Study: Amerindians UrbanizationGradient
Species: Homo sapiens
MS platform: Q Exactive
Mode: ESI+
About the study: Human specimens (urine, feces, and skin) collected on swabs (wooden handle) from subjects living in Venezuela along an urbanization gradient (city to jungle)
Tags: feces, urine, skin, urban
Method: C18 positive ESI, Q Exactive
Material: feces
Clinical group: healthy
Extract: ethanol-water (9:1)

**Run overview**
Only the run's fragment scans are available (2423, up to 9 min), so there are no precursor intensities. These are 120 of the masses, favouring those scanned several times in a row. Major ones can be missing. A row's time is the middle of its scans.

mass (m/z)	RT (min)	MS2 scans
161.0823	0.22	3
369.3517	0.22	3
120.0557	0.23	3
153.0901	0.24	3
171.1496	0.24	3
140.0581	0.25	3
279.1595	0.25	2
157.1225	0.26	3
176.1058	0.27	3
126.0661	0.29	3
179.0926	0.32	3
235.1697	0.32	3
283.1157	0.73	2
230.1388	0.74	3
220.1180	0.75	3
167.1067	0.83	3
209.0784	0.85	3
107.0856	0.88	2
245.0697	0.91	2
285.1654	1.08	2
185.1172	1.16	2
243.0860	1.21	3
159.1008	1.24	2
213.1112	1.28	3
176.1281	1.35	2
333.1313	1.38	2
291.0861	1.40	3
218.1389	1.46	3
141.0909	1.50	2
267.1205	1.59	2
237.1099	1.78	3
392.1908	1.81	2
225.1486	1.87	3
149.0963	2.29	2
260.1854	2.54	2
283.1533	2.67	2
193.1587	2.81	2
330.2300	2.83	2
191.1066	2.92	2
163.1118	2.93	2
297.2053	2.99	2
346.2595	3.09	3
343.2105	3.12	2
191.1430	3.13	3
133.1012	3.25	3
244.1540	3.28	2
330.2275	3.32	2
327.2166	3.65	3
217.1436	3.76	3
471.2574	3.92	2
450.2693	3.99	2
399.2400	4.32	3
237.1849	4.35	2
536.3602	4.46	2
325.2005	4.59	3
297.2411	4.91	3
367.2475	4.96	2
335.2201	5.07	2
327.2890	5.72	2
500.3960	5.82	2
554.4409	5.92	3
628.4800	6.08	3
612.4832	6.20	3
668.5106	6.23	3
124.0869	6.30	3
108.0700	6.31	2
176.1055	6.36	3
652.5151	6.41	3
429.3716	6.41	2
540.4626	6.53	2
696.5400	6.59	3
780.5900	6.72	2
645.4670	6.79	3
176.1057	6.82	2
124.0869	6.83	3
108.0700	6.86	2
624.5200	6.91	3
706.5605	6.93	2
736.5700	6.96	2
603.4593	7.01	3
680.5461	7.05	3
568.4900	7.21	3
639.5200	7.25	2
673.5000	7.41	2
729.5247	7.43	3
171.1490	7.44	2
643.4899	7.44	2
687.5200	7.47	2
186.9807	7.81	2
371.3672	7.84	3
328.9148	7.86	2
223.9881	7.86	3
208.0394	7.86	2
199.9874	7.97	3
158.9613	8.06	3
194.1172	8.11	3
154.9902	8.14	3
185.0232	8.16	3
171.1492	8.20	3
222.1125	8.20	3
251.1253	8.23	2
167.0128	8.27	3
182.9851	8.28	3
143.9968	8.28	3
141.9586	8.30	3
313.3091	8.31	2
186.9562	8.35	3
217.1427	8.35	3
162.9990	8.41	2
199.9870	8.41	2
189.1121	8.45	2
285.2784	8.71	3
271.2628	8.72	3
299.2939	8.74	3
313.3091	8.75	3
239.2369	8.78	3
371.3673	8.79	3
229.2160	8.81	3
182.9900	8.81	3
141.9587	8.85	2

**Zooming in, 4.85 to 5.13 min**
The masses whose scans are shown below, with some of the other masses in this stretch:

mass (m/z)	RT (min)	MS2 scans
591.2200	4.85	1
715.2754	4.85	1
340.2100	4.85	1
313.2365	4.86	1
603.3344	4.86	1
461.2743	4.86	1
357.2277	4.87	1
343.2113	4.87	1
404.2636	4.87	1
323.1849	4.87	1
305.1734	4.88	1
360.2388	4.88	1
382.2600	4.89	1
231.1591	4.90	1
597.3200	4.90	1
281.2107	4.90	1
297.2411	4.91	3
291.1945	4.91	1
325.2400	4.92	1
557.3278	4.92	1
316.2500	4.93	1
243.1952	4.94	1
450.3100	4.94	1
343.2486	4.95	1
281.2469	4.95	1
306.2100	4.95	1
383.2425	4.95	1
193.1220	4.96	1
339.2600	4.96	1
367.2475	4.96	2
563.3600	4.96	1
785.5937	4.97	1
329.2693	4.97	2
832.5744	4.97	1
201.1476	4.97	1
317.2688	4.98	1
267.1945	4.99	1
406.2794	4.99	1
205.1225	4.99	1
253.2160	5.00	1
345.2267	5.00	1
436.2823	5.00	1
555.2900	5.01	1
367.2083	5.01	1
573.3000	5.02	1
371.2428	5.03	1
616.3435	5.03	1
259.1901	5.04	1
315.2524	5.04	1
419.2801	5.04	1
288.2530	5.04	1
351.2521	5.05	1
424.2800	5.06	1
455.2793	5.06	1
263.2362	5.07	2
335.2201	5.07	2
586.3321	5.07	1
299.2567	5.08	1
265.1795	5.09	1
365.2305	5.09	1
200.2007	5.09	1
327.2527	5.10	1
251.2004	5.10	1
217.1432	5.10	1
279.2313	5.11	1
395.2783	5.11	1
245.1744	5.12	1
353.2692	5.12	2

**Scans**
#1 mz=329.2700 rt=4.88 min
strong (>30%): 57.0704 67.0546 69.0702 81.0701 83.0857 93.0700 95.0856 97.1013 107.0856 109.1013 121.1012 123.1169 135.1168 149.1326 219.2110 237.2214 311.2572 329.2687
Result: Lipid MG 16:1 (C19H36O4, [M+H]+); chains and positions are not fixed.
Annotated peaks:
  57.0704 = C4H9+
  67.0546 = C5H7+
  69.0702 = C5H9+
  81.0701 = C6H9+
  83.0857 = C6H11+
  93.0700 = C7H9+
  95.0856 = C7H11+
  97.1013 = C7H13+
  107.0856 = C8H11+
  109.1013 = C8H13+
  123.1169 = C9H15+
  149.1326 = C11H17+
  219.2110 = C16H27+
  237.2214 = C16H29O+ loss of C3H8O3
  311.2572 = C19H35O3+ loss of H2O
  329.2687 = C19H37O4+ (precursor)

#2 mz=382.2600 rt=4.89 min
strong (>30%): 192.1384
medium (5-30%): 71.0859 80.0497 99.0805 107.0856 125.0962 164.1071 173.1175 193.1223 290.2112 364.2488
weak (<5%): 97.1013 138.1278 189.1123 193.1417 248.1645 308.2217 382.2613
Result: Likely formula C21H35NO5 ([M+H]+, ion C21H36NO5+).
Annotated peaks:
  71.0859 = C5H11+
  80.0497 = C5H6N+
  97.1013 = C7H13+
  99.0805 = C6H11O+
  107.0856 = C8H11+
  164.1071 = C10H14NO+
  173.1175 = C9H17O3+
  192.1384 = C12H18NO+ loss of C9H18O4
  193.1223 = C12H17O2+ loss of C9H19NO3
  290.2112 = C18H28NO2+ loss of C3H8O3
  364.2488 = C21H34NO4+ loss of H2O
  382.2613 = C21H36NO5+ (precursor)

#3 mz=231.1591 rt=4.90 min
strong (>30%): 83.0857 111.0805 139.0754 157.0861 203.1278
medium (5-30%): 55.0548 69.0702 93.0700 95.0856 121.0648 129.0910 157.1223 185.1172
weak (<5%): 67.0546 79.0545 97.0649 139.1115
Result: Likely formula C12H22O4 ([M+H]+, ion C12H23O4+). Class: Fatty Acyls.
Possible structures for C12H22O4 [M+H]+ (probability):
  0.44 Diethyl suberate, CCOC(=O)CCCCCCC(=O)OCC
  0.04 Dodecanedioic acid, O=C(O)CCCCCCCCCCC(=O)O
  0.52 other
Annotated peaks:
  55.0548 = C4H7+ loss of C8H16O4
  69.0702 = C5H9+ loss of C7H14O4
  79.0545 = C6H7+
  83.0857 = C6H11+ loss of C6H12O4
  93.0700 = C7H9+
  95.0856 = C7H11+ loss of C5H12O4
  97.0649 = C6H9O+ loss of C6H14O3
  111.0805 = C7H11O+ loss of C5H12O3
  121.0648 = C8H9O+
  129.0910 = C7H13O2+ loss of C5H10O2
  157.0861 = C8H13O3+ loss of C4H10O
  157.1223 = C9H17O2+ loss of C3H6O2
  185.1172 = C10H17O3+ loss of C2H6O
  203.1278 = C10H19O4+ loss of C2H4

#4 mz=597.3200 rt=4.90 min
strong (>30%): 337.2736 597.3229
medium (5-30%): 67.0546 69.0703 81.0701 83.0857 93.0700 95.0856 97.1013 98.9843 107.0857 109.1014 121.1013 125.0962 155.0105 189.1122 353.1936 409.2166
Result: By mass alone: 109.1014 C8H13+, 107.0857 C8H11+, 97.1013 C7H13+, 95.0856 C7H11+, 93.0700 C7H9+, 83.0857 C6H11+, 81.0701 C6H9+, 69.0703 C5H9+, 67.0546 C5H7+.

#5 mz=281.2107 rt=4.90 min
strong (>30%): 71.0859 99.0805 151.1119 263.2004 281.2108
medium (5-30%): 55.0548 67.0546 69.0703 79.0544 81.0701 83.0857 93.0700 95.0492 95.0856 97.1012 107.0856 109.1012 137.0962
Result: Level 3: related to FA 18:3;O, with -CH2 (-14.0157 Da). Likely C17H28O3, observed as [M+H]+. Probably one CH2 fewer (demethylated form or lower homolog); the site is not known. The link is tentative.
Annotated peaks:
  55.0548 = C4H7+
  67.0546 = C5H7+
  69.0703 = C5H9+
  71.0859 = C5H11+
  79.0544 = C6H7+
  81.0701 = C6H9+
  83.0857 = C6H11+ loss of C11H18O3
  93.0700 = C7H9+ loss of C10H20O3
  95.0492 = C6H7O+ loss of C11H22O2
  95.0856 = C7H11+ loss of C10H18O3
  97.1012 = C7H13+ loss of C10H16O3
  99.0805 = C6H11O+ loss of C11H18O2
  107.0856 = C8H11+ loss of C9H18O3
  109.1012 = C8H13+ loss of C9H16O3
  137.0962 = C9H13O+ loss of C8H16O2
  151.1119 = C10H15O+ loss of C7H14O2
  263.2004 = C17H27O2+ loss of H2O
  281.2108 = C17H29O3+ (precursor)

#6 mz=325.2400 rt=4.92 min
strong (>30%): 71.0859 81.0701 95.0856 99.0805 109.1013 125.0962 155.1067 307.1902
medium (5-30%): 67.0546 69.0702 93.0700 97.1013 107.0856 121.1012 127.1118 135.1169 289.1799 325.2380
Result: Ion formula probably C19H33O4+.
Annotated peaks:
  67.0546 = C5H7+
  69.0702 = C5H9+
  71.0859 = C5H11+
  81.0701 = C6H9+
  93.0700 = C7H9+
  95.0856 = C7H11+
  97.1013 = C7H13+
  99.0805 = C6H11O+
  107.0856 = C8H11+
  109.1013 = C8H13+
  127.1118 = C8H15O+ loss of C11H18O3
  155.1067 = C9H15O2+ loss of C10H18O2
  325.2380 = C19H33O4+ (precursor)

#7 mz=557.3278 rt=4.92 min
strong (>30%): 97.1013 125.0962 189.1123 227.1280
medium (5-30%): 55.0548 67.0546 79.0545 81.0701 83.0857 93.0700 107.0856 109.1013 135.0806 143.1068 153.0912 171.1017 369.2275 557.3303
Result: By mass alone: 109.1013 C8H13+, 107.0856 C8H11+, 97.1013 C7H13+, 93.0700 C7H9+, 83.0857 C6H11+, 81.0701 C6H9+, 79.0545 C6H7+, 67.0546 C5H7+, 55.0548 C4H7+. Tentative formulas, best first: C36H45O5+, score 0.50; C24H49N2O12+, score 0.37.

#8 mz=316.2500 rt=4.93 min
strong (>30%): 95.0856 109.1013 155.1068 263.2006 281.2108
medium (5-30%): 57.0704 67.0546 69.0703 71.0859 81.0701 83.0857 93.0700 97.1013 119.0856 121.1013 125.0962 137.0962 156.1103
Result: Ion formula C17H34NO4+; adduct and structure open.
Annotated peaks:
  57.0704 = C4H9+
  67.0546 = C5H7+
  69.0703 = C5H9+
  71.0859 = C5H11+
  81.0701 = C6H9+
  83.0857 = C6H11+
  93.0700 = C7H9+
  95.0856 = C7H11+
  97.1013 = C7H13+
  109.1013 = C8H13+
  119.0856 = C9H11+
  137.0962 = C9H13O+
  155.1068 = C9H15O2+ loss of C8H19NO2
  263.2006 = C17H27O2+ loss of 2 H2O + NH3
  281.2108 = C17H29O3+ loss of H2O + NH3

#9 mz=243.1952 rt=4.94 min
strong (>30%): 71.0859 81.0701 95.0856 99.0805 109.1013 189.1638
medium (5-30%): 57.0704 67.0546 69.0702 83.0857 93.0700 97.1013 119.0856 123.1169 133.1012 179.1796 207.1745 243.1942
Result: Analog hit: FA 18:2;O | [M+H]+ | delta -54.0470 | -C4H6. So [M+H]+ of C14H26O3. The link is tentative.
Annotated peaks:
  57.0704 = C4H9+ loss of C10H18O3
  67.0546 = C5H7+ loss of C9H20O3
  69.0702 = C5H9+ loss of C9H18O3
  71.0859 = C5H11+ loss of C9H16O3
  81.0701 = C6H9+ loss of C8H18O3
  83.0857 = C6H11+ loss of C8H16O3
  93.0700 = C7H9+
  95.0856 = C7H11+ loss of C7H16O3
  97.1013 = C7H13+ loss of C7H14O3
  99.0805 = C6H11O+ loss of C8H16O2
  109.1013 = C8H13+ loss of C6H14O3
  119.0856 = C9H11+
  123.1169 = C9H15+ loss of C5H12O3
  179.1796 = C13H23+ loss of CH2O2 + H2O
  189.1638 = C14H21+ loss of 3 H2O
  207.1745 = C14H23O+ loss of 2 H2O
  243.1942 = C14H27O3+ (precursor)

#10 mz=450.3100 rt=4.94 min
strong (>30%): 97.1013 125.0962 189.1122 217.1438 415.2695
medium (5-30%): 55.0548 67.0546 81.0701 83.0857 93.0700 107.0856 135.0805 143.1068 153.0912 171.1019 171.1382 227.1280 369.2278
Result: By mass alone: 171.1019 C9H15O3+, 107.0856 C8H11+, 97.1013 C7H13+, 93.0700 C7H9+, 83.0857 C6H11+, 81.0701 C6H9+, 67.0546 C5H7+, 55.0548 C4H7+.

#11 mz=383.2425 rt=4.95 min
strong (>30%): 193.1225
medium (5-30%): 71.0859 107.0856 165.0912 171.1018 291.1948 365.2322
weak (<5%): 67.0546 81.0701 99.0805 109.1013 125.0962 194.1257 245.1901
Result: Ion formula probably C21H35O6+. A better scan would help confirm this.
Annotated peaks:
  67.0546 = C5H7+
  71.0859 = C5H11+
  99.0805 = C6H11O+
  107.0856 = C8H11+
  109.1013 = C8H13+
  165.0912 = C10H13O2+
  171.1018 = C9H15O3+
  193.1225 = C12H17O2+ loss of C9H18O4
  291.1948 = C18H27O3+ loss of C3H8O3
  365.2322 = C21H33O5+ loss of H2O

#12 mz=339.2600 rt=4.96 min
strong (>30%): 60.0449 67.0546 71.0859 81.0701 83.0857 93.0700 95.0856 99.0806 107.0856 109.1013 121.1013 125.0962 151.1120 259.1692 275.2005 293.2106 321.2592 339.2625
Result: By mass alone: 109.1013 C8H13+, 107.0856 C8H11+, 95.0856 C7H11+, 93.0700 C7H9+, 83.0857 C6H11+, 81.0701 C6H9+, 71.0859 C5H11+, 67.0546 C5H7+, 60.0449 C2H6NO+.

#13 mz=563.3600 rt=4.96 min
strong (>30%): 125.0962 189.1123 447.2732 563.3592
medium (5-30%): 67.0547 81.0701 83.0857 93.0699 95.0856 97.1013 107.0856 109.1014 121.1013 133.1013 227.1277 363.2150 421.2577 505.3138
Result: By mass alone: 109.1014 C8H13+, 107.0856 C8H11+, 97.1013 C7H13+, 95.0856 C7H11+, 93.0699 C7H9+, 83.0857 C6H11+, 81.0701 C6H9+, 67.0547 C5H7+. Tentative formulas, best first: C32H51O8+, score 0.34.

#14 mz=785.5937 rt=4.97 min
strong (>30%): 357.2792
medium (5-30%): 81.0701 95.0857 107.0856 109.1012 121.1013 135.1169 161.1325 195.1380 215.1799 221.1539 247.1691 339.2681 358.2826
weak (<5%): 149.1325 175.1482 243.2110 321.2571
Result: Ion formula C48H81O8+; adduct and structure open. Class: Steroids and steroid derivatives.
Annotated peaks:
  81.0701 = C6H9+
  95.0857 = C7H11+
  107.0856 = C8H11+
  109.1012 = C8H13+
  149.1325 = C11H17+
  161.1325 = C12H17+
  175.1482 = C13H19+
  195.1380 = C12H19O2+
  215.1799 = C16H23+
  221.1539 = C14H21O2+
  243.2110 = C18H27+
  247.1691 = C16H23O2+
  321.2571 = C24H33+
  339.2681 = C24H35O+
  357.2792 = C24H37O2+

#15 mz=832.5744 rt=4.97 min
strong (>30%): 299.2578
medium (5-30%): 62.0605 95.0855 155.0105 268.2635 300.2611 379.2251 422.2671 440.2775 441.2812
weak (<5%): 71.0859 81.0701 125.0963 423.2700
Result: By mass alone: 95.0855 C7H11+, 62.0605 C2H8NO+.

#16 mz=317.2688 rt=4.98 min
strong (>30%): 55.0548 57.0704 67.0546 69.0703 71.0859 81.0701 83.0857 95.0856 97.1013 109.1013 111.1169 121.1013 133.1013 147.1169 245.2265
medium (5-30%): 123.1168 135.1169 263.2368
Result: Likely formula C18H36O4 ([M+H]+, ion C18H37O4+).
Annotated peaks:
  55.0548 = C4H7+
  57.0704 = C4H9+
  67.0546 = C5H7+
  69.0703 = C5H9+
  71.0859 = C5H11+
  81.0701 = C6H9+
  83.0857 = C6H11+
  95.0856 = C7H11+
  97.1013 = C7H13+
  109.1013 = C8H13+
  111.1169 = C8H15+
  123.1168 = C9H15+
  147.1169 = C11H15+
  245.2265 = C18H29+
  263.2368 = C18H31O+ loss of 3 H2O

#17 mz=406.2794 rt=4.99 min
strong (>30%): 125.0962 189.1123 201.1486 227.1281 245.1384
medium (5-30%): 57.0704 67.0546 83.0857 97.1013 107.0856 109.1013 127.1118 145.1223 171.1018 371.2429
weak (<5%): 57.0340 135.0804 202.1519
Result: Ion formula probably C20H40NO7+.
Annotated peaks:
  57.0340 = C3H5O+
  57.0704 = C4H9+
  67.0546 = C5H7+
  83.0857 = C6H11+
  97.1013 = C7H13+
  107.0856 = C8H11+
  109.1013 = C8H13+
  127.1118 = C8H15O+
  145.1223 = C8H17O2+
  171.1018 = C9H15O3+
  189.1123 = C9H17O4+
  201.1486 = C11H21O3+
  245.1384 = C12H21O5+ loss of C8H19NO2
  371.2429 = C20H35O6+ loss of H2O + NH3

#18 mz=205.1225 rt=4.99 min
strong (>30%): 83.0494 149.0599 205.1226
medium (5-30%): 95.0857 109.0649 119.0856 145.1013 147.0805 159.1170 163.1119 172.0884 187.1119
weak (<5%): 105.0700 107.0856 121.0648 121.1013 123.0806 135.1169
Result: Ion formula C13H17O2+; adduct and structure open.
Annotated peaks:
  83.0494 = C5H7O+ loss of C8H10O
  95.0857 = C7H11+ loss of C6H6O2
  105.0700 = C8H9+ loss of C5H8O2
  107.0856 = C8H11+ loss of C5H6O2
  109.0649 = C7H9O+ loss of C6H8O
  119.0856 = C9H11+ loss of C4H6O2
  121.0648 = C8H9O+ loss of C5H8O
  145.1013 = C11H13+ loss of C2H4O2
  147.0805 = C10H11O+ loss of C3H6O
  149.0599 = C9H9O2+ loss of C4H8
  159.1170 = C12H15+ loss of CH2O2
  163.1119 = C11H15O+ loss of C2H2O
  172.0884 = C12H12O+•
  187.1119 = C13H15O+ loss of H2O
  205.1226 = C13H17O2+ (precursor)

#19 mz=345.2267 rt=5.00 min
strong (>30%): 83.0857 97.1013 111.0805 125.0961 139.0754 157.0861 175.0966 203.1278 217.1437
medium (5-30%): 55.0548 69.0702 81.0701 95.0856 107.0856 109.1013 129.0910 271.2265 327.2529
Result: Likely formula C18H32O6 ([M+H]+, ion C18H33O6+). Class: Fatty Acyls.
Annotated peaks:
  55.0548 = C4H7+
  69.0702 = C5H9+
  81.0701 = C6H9+
  83.0857 = C6H11+
  95.0856 = C7H11+
  97.1013 = C7H13+
  107.0856 = C8H11+
  109.1013 = C8H13+
  111.0805 = C7H11O+
  129.0910 = C7H13O2+
  139.0754 = C8H11O2+
  157.0861 = C8H13O3+ loss of C10H20O3
  175.0966 = C8H15O4+ loss of C10H18O2
  203.1278 = C10H19O4+ loss of C8H14O2
  217.1437 = C11H21O4+ loss of C7H12O2
  271.2265 = C16H31O3+ loss of C2H2O3

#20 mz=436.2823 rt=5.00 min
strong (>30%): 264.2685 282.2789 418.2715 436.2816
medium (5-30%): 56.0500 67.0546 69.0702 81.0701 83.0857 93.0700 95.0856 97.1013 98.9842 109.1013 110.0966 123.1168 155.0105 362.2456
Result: Likely the lipid LPE O-16:2 (C21H42NO6P, [M+H]+).
Annotated peaks:
  56.0500 = C3H6N+
  67.0546 = C5H7+
  69.0702 = C5H9+
  81.0701 = C6H9+
  83.0857 = C6H11+
  93.0700 = C7H9+
  95.0856 = C7H11+
  97.1013 = C7H13+
  98.9842 = H4O4P+
  109.1013 = C8H13+
  110.0966 = C7H12N+
  123.1168 = C9H15+
  155.0105 = C3H8O5P+
  264.2685 = C18H34N+ loss of C3H9O6P
  282.2789 = C18H36NO+ loss of C3H7O5P
  362.2456 = C18H37NO4P+ loss of C3H6O2
  418.2715 = C21H41NO5P+ loss of H2O
  436.2816 = C21H43NO6P+ (precursor)

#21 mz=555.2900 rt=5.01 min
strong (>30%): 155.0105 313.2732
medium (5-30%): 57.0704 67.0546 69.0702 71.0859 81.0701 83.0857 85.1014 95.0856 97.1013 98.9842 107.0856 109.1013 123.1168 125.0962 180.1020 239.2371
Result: Likely the lipid LPI 16:0 (C25H49O12P, [M+H-H2O]+).
Annotated peaks:
  57.0704 = C4H9+
  67.0546 = C5H7+
  69.0702 = C5H9+
  71.0859 = C5H11+
  81.0701 = C6H9+
  83.0857 = C6H11+
  85.1014 = C6H13+
  95.0856 = C7H11+
  97.1013 = C7H13+
  98.9842 = H4O4P+
  107.0856 = C8H11+
  109.1013 = C8H13+
  123.1168 = C9H15+
  155.0105 = C3H8O5P+
  239.2371 = C16H31O+
  313.2732 = C19H37O3+

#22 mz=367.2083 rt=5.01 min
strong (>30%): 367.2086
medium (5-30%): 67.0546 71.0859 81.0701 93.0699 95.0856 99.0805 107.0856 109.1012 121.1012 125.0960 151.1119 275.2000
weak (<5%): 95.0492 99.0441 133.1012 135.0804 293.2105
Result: Comes out with scan 19, and the two masses fit one molecule, C18H32O6, as [M+H]+ there and [M+Na]+ here. That would make the ion C18H32NaO6+.
Annotated peaks:
  67.0546 = C5H7+
  71.0859 = C5H11+
  81.0701 = C6H9+
  93.0699 = C7H9+
  95.0492 = C6H7O+
  95.0856 = C7H11+
  99.0441 = C5H7O2+
  99.0805 = C6H11O+
  107.0856 = C8H11+
  109.1012 = C8H13+
  135.0804 = C9H11O+
  151.1119 = C10H15O+
  367.2086 = C18H32NaO6+ (precursor)

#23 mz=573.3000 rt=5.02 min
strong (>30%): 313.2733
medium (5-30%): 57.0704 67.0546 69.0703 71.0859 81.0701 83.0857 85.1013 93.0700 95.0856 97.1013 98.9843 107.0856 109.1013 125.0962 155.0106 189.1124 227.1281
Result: Elutes with scan 21, and together they fit one molecule, C25H49O12P, as [M+H-H2O]+ there and [M+H]+ here. From this scan alone: By mass alone: 109.1013 C8H13+, 107.0856 C8H11+, 97.1013 C7H13+, 95.0856 C7H11+, 93.0700 C7H9+, 85.1013 C6H13+, 83.0857 C6H11+, 81.0701 C6H9+, 71.0859 C5H11+, 69.0703 C5H9+, 67.0546 C5H7+, 57.0704 C4H9+.

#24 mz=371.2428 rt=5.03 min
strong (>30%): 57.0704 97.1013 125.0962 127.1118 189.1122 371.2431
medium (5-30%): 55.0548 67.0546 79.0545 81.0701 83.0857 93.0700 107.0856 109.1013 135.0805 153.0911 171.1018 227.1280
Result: Ion formula probably C20H35O6+.
Annotated peaks:
  55.0548 = C4H7+
  57.0704 = C4H9+
  67.0546 = C5H7+
  79.0545 = C6H7+
  81.0701 = C6H9+
  83.0857 = C6H11+
  93.0700 = C7H9+
  97.1013 = C7H13+
  107.0856 = C8H11+
  109.1013 = C8H13+
  127.1118 = C8H15O+
  135.0805 = C9H11O+
  153.0911 = C9H13O2+
  171.1018 = C9H15O3+
  189.1122 = C9H17O4+ loss of C11H18O2
  227.1280 = C12H19O4+ loss of C8H16O2
  371.2431 = C20H35O6+ (precursor)

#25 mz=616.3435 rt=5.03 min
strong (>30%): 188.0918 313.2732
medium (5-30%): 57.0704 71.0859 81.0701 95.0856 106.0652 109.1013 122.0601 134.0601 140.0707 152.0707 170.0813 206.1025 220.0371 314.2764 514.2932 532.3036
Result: Likely formula C27H54NO12P ([M+H]+, ion C27H55NO12P+).
Possible structures for C27H54NO12P [M+H]+ (probability):
  0.24 CCCCCCCCCCCCCCCC(=O)OCC(O)COP(=O)(O)OCCNCC1(O)OCC(O)C(O)C1O
  0.09 CCCCCCCCCCCCCCCC(=O)OC(CO)COP(=O)(O)OCCNCC1(O)OCC(O)C(O)C1O
  0.67 other
Annotated peaks:
  57.0704 = C4H9+
  71.0859 = C5H11+
  81.0701 = C6H9+
  95.0856 = C7H11+
  106.0652 = C7H8N+
  109.1013 = C8H13+
  122.0601 = C7H8NO+
  134.0601 = C8H8NO+
  140.0707 = C7H10NO2+
  152.0707 = C8H10NO2+
  170.0813 = C8H12NO3+
  188.0918 = C8H14NO4+
  206.1025 = C8H16NO5+
  220.0371 = C7H11NO5P+
  313.2732 = C19H37O3+
  514.2932 = C26H45NO7P+
  532.3036 = C26H47NO8P+

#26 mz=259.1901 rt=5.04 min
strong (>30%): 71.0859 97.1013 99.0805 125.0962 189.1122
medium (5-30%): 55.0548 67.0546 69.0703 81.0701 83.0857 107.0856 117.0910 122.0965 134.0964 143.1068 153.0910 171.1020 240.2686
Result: Likely formula C14H26O4 ([M+H]+, ion C14H27O4+). Class: Fatty Acyls.
Possible structures for C14H26O4 [M+H]+ (probability):
  0.34 9-(3-methylbutoxy)-9-oxononanoic acid, CC(C)CCOC(=O)CCCCCCCC(=O)O
  0.14 9-oxo-9-pentoxynonanoic acid, CCCCCOC(=O)CCCCCCCC(=O)O
  0.04 8-hexanoyloxyoctanoic acid, CCCCCC(=O)OCCCCCCCC(=O)O (in silico)
  0.48 other
Annotated peaks:
  55.0548 = C4H7+
  67.0546 = C5H7+ loss of C9H20O4
  69.0703 = C5H9+ loss of C9H18O4
  71.0859 = C5H11+ loss of C9H16O4
  81.0701 = C6H9+ loss of C8H18O4
  83.0857 = C6H11+ loss of C8H16O4
  97.1013 = C7H13+ loss of C7H14O4
  99.0805 = C6H11O+ loss of C8H16O3
  107.0856 = C8H11+
  117.0910 = C6H13O2+ loss of C8H14O2
  143.1068 = C8H15O2+ loss of C6H12O2
  171.1020 = C9H15O3+ loss of C5H12O
  189.1122 = C9H17O4+ loss of C5H10

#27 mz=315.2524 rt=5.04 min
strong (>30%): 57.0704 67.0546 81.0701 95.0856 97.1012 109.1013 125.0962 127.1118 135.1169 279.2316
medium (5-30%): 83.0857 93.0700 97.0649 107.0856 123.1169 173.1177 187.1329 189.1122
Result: Tentatively the lipid FA 18:1;O2 (C18H34O4, [M+H]+).
Annotated peaks:
  57.0704 = C4H9+
  67.0546 = C5H7+
  81.0701 = C6H9+
  83.0857 = C6H11+
  93.0700 = C7H9+
  95.0856 = C7H11+
  97.0649 = C6H9O+
  97.1012 = C7H13+
  107.0856 = C8H11+
  109.1013 = C8H13+
  123.1169 = C9H15+ loss of C9H20O4
  127.1118 = C8H15O+ loss of C10H20O3
  173.1177 = C9H17O3+ loss of C9H18O
  187.1329 = C10H19O3+ loss of C8H16O
  189.1122 = C9H17O4+ loss of C9H18
  279.2316 = C18H31O2+ loss of 2 H2O

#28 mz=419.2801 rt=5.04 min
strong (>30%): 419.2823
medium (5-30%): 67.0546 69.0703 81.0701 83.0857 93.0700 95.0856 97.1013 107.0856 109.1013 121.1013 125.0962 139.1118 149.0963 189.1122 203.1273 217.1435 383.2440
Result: Formula C25H38O5 ([M+H]+), rings plus double bonds: 7. No structure assigned.
Annotated peaks:
  67.0546 = C5H7+
  69.0703 = C5H9+
  81.0701 = C6H9+
  83.0857 = C6H11+
  93.0700 = C7H9+
  95.0856 = C7H11+
  97.1013 = C7H13+
  107.0856 = C8H11+
  109.1013 = C8H13+
  139.1118 = C9H15O+
  149.0963 = C10H13O+
  189.1122 = C9H17O4+
  203.1273 = C10H19O4+
  217.1435 = C11H21O4+
  419.2823 = C25H39O5+ (precursor)

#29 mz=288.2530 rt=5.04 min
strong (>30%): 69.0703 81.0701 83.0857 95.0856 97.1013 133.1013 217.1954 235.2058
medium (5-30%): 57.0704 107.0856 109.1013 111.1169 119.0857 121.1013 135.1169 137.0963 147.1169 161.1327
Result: Level 3: related to the [M+NH4]+ ion of Neodihydroprotolichesterinic acid, CC1C(=O)OC(CCCCCCCCCC(C)(C)C)C1C(=O)O, with -C3H4O (-56.0262 Da). Ion C16H34NO3+, neutral C16H30O3. The scaffold is a hypothesis.
Annotated peaks:
  57.0704 = C4H9+
  69.0703 = C5H9+
  81.0701 = C6H9+
  83.0857 = C6H11+
  95.0856 = C7H11+
  97.1013 = C7H13+ loss of C9H21NO3
  107.0856 = C8H11+
  109.1013 = C8H13+
  111.1169 = C8H15+ loss of C8H19NO3
  119.0857 = C9H11+
  137.0963 = C9H13O+
  147.1169 = C11H15+
  217.1954 = C16H25+
  235.2058 = C16H27O+ loss of 2 H2O + NH3

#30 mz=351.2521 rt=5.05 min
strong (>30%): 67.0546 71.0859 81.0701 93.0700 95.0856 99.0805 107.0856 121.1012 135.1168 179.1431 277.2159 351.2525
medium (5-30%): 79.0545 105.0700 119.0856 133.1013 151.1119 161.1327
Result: Elutes with scan 1, and the two masses fit one molecule, C19H36O4, as [M+H]+ there and [M+Na]+ here. Without that clue: Ion formula C21H35O4+; adduct and structure open.
Annotated peaks:
  67.0546 = C5H7+
  71.0859 = C5H11+
  79.0545 = C6H7+
  81.0701 = C6H9+
  93.0700 = C7H9+
  95.0856 = C7H11+
  99.0805 = C6H11O+
  105.0700 = C8H9+
  107.0856 = C8H11+
  119.0856 = C9H11+
  151.1119 = C10H15O+
  161.1327 = C12H17+ loss of C9H18O4
  179.1431 = C12H19O+ loss of C9H16O3
  277.2159 = C18H29O2+ loss of C3H6O2
  351.2525 = C21H35O4+ (precursor)

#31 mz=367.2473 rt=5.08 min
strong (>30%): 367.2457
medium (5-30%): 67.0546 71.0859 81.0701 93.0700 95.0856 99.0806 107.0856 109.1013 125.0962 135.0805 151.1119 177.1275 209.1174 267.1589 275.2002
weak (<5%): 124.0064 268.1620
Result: Ion formula C21H35O5+; adduct and structure open.
Annotated peaks:
  67.0546 = C5H7+
  71.0859 = C5H11+
  81.0701 = C6H9+
  93.0700 = C7H9+
  95.0856 = C7H11+
  99.0806 = C6H11O+
  107.0856 = C8H11+
  109.1013 = C8H13+
  135.0805 = C9H11O+
  151.1119 = C10H15O+
  177.1275 = C12H17O+ loss of C9H18O4
  209.1174 = C12H17O3+ loss of C9H18O2
  267.1589 = C15H23O4+ loss of C6H12O
  275.2002 = C18H27O2+ loss of C3H8O3
  367.2457 = C21H35O5+ (precursor)

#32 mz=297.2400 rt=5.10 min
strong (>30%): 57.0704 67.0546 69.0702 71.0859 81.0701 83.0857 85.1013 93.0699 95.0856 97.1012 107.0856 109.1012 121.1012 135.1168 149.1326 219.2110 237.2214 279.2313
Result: Tentatively 2-(2-dodecoxyethoxy)ethanol, CCCCCCCCCCCCOCCOCCO or a related isomer (C16H34O3, [M+Na]+). Class: Organooxygen compounds. Another ion of the same compound would help confirm this.
Annotated peaks:
  57.0704 = C4H9+
  67.0546 = C5H7+
  69.0702 = C5H9+
  71.0859 = C5H11+
  81.0701 = C6H9+
  83.0857 = C6H11+
  85.1013 = C6H13+
  93.0699 = C7H9+
  95.0856 = C7H11+
  97.1012 = C7H13+
  107.0856 = C8H11+
  109.1012 = C8H13+
  149.1326 = C11H17+
  219.2110 = C16H27+
  237.2214 = C16H29O+
  279.2313 = C16H32NaO2+ loss of H2O

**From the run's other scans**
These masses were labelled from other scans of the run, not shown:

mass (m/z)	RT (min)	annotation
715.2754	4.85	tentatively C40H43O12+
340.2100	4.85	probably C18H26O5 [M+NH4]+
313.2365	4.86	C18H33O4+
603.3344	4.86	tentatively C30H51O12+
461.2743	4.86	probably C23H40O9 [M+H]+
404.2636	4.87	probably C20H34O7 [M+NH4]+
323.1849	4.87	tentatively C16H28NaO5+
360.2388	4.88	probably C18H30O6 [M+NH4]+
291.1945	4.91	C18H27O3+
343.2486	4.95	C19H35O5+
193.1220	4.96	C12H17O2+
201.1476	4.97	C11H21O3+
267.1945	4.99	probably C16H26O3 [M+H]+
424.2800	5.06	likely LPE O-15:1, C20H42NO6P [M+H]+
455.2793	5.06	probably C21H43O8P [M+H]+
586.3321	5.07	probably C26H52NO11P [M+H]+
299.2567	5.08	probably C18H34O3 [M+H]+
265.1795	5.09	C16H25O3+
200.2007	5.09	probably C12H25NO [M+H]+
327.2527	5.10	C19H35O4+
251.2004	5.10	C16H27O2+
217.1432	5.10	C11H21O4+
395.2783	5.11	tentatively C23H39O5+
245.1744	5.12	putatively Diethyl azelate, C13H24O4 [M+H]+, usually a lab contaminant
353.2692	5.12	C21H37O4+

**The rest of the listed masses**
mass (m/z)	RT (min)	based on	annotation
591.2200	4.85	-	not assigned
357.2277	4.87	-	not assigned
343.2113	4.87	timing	probably [M+H]+ of the molecule that gives 360.2388 (C18H30O6)
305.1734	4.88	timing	probably [M+H-H2O]+ of the molecule that gives 340.2100 (C18H26O5)
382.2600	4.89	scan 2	probably C21H35NO5 [M+H]+
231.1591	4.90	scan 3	probably C12H22O4 [M+H]+
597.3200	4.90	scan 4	not assigned
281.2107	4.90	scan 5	probably C17H28O3 [M+H]+
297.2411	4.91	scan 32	tentatively 2-(2-dodecoxyethoxy)ethanol or an isomer, C16H34O3 [M+Na]+, usually a lab contaminant
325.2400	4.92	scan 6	tentatively C19H33O4+
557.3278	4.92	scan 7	not assigned
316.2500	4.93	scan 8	C17H34NO4+
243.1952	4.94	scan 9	probably C14H26O3 [M+H]+
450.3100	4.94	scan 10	not assigned
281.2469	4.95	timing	probably [M+H-2H2O]+ of the molecule that gives 317.2688 (C18H36O4)
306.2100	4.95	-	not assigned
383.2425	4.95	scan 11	tentatively C21H35O6+
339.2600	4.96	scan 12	not assigned
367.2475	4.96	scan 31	C21H35O5+
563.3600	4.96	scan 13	not assigned
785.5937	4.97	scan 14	C48H81O8+
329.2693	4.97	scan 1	MG 16:1, C19H36O4 [M+H]+
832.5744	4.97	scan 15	not assigned
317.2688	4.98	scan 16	probably C18H36O4 [M+H]+
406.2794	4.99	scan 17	tentatively C20H40NO7+
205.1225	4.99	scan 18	C13H17O2+
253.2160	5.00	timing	probably [M+H-H2O]+ of the molecule that gives 288.2530 (C16H30O3)
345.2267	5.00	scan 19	probably C18H32O6 [M+H]+
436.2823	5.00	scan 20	likely LPE O-16:2, C21H42NO6P [M+H]+
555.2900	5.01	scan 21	likely LPI 16:0, C25H49O12P [M+H-H2O]+
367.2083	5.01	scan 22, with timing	probably [M+Na]+ of the molecule that gives 345.2267 (C18H32O6)
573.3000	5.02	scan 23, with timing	probably [M+H]+ of the molecule that gives 555.2900 (likely LPI 16:0)
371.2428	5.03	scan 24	tentatively C20H35O6+
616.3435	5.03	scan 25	probably C27H54NO12P [M+H]+
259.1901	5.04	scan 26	probably C14H26O4 [M+H]+
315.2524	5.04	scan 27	tentatively FA 18:1;O2, C18H34O4 [M+H]+
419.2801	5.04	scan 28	probably C25H38O5 [M+H]+
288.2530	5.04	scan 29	probably C16H30O3 [M+NH4]+
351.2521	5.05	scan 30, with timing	C21H35O4+, though it may just be [M+Na]+ of the molecule that gives 329.2693 (MG 16:1)
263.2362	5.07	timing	probably [M+H-2H2O]+ of the molecule that gives 299.2567 (C18H34O3)
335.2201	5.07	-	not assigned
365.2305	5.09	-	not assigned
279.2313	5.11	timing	probably [M+H-2H2O]+ of the molecule that gives 315.2524 (tentatively FA 18:1;O2)

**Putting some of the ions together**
- At 4.85 min, 2 masses probably come from one molecule, C18H26O5: 340.2100 [M+NH4]+ and 305.1734 [M+H-H2O]+.
- At 4.88 min, 2 masses probably come from one molecule, C18H30O6: 360.2388 [M+NH4]+ and 343.2113 [M+H]+.
- At 4.98 min, 2 masses probably come from one molecule, C18H36O4: 317.2688 [M+H]+ and 281.2469 [M+H-2H2O]+.
- At 5.00 min, 2 masses probably come from one molecule, C18H32O6: 345.2267 [M+H]+ and 367.2083 [M+Na]+.
- At 5.01 min, 2 masses probably come from one molecule, likely LPI 16:0 (C25H49O12P): 555.2900 [M+H-H2O]+ and 573.3000 [M+H]+.
- At 5.04 min, 2 masses probably come from one molecule, tentatively FA 18:1;O2 (C18H34O4): 315.2524 [M+H]+ and 279.2313 [M+H-2H2O]+.
- At 5.04 min, 2 masses probably come from one molecule, C16H30O3: 288.2530 [M+NH4]+ and 253.2160 [M+H-H2O]+.
- At 5.08 min, 2 masses probably come from one molecule, C18H34O3: 299.2567 [M+H]+ and 263.2362 [M+H-2H2O]+.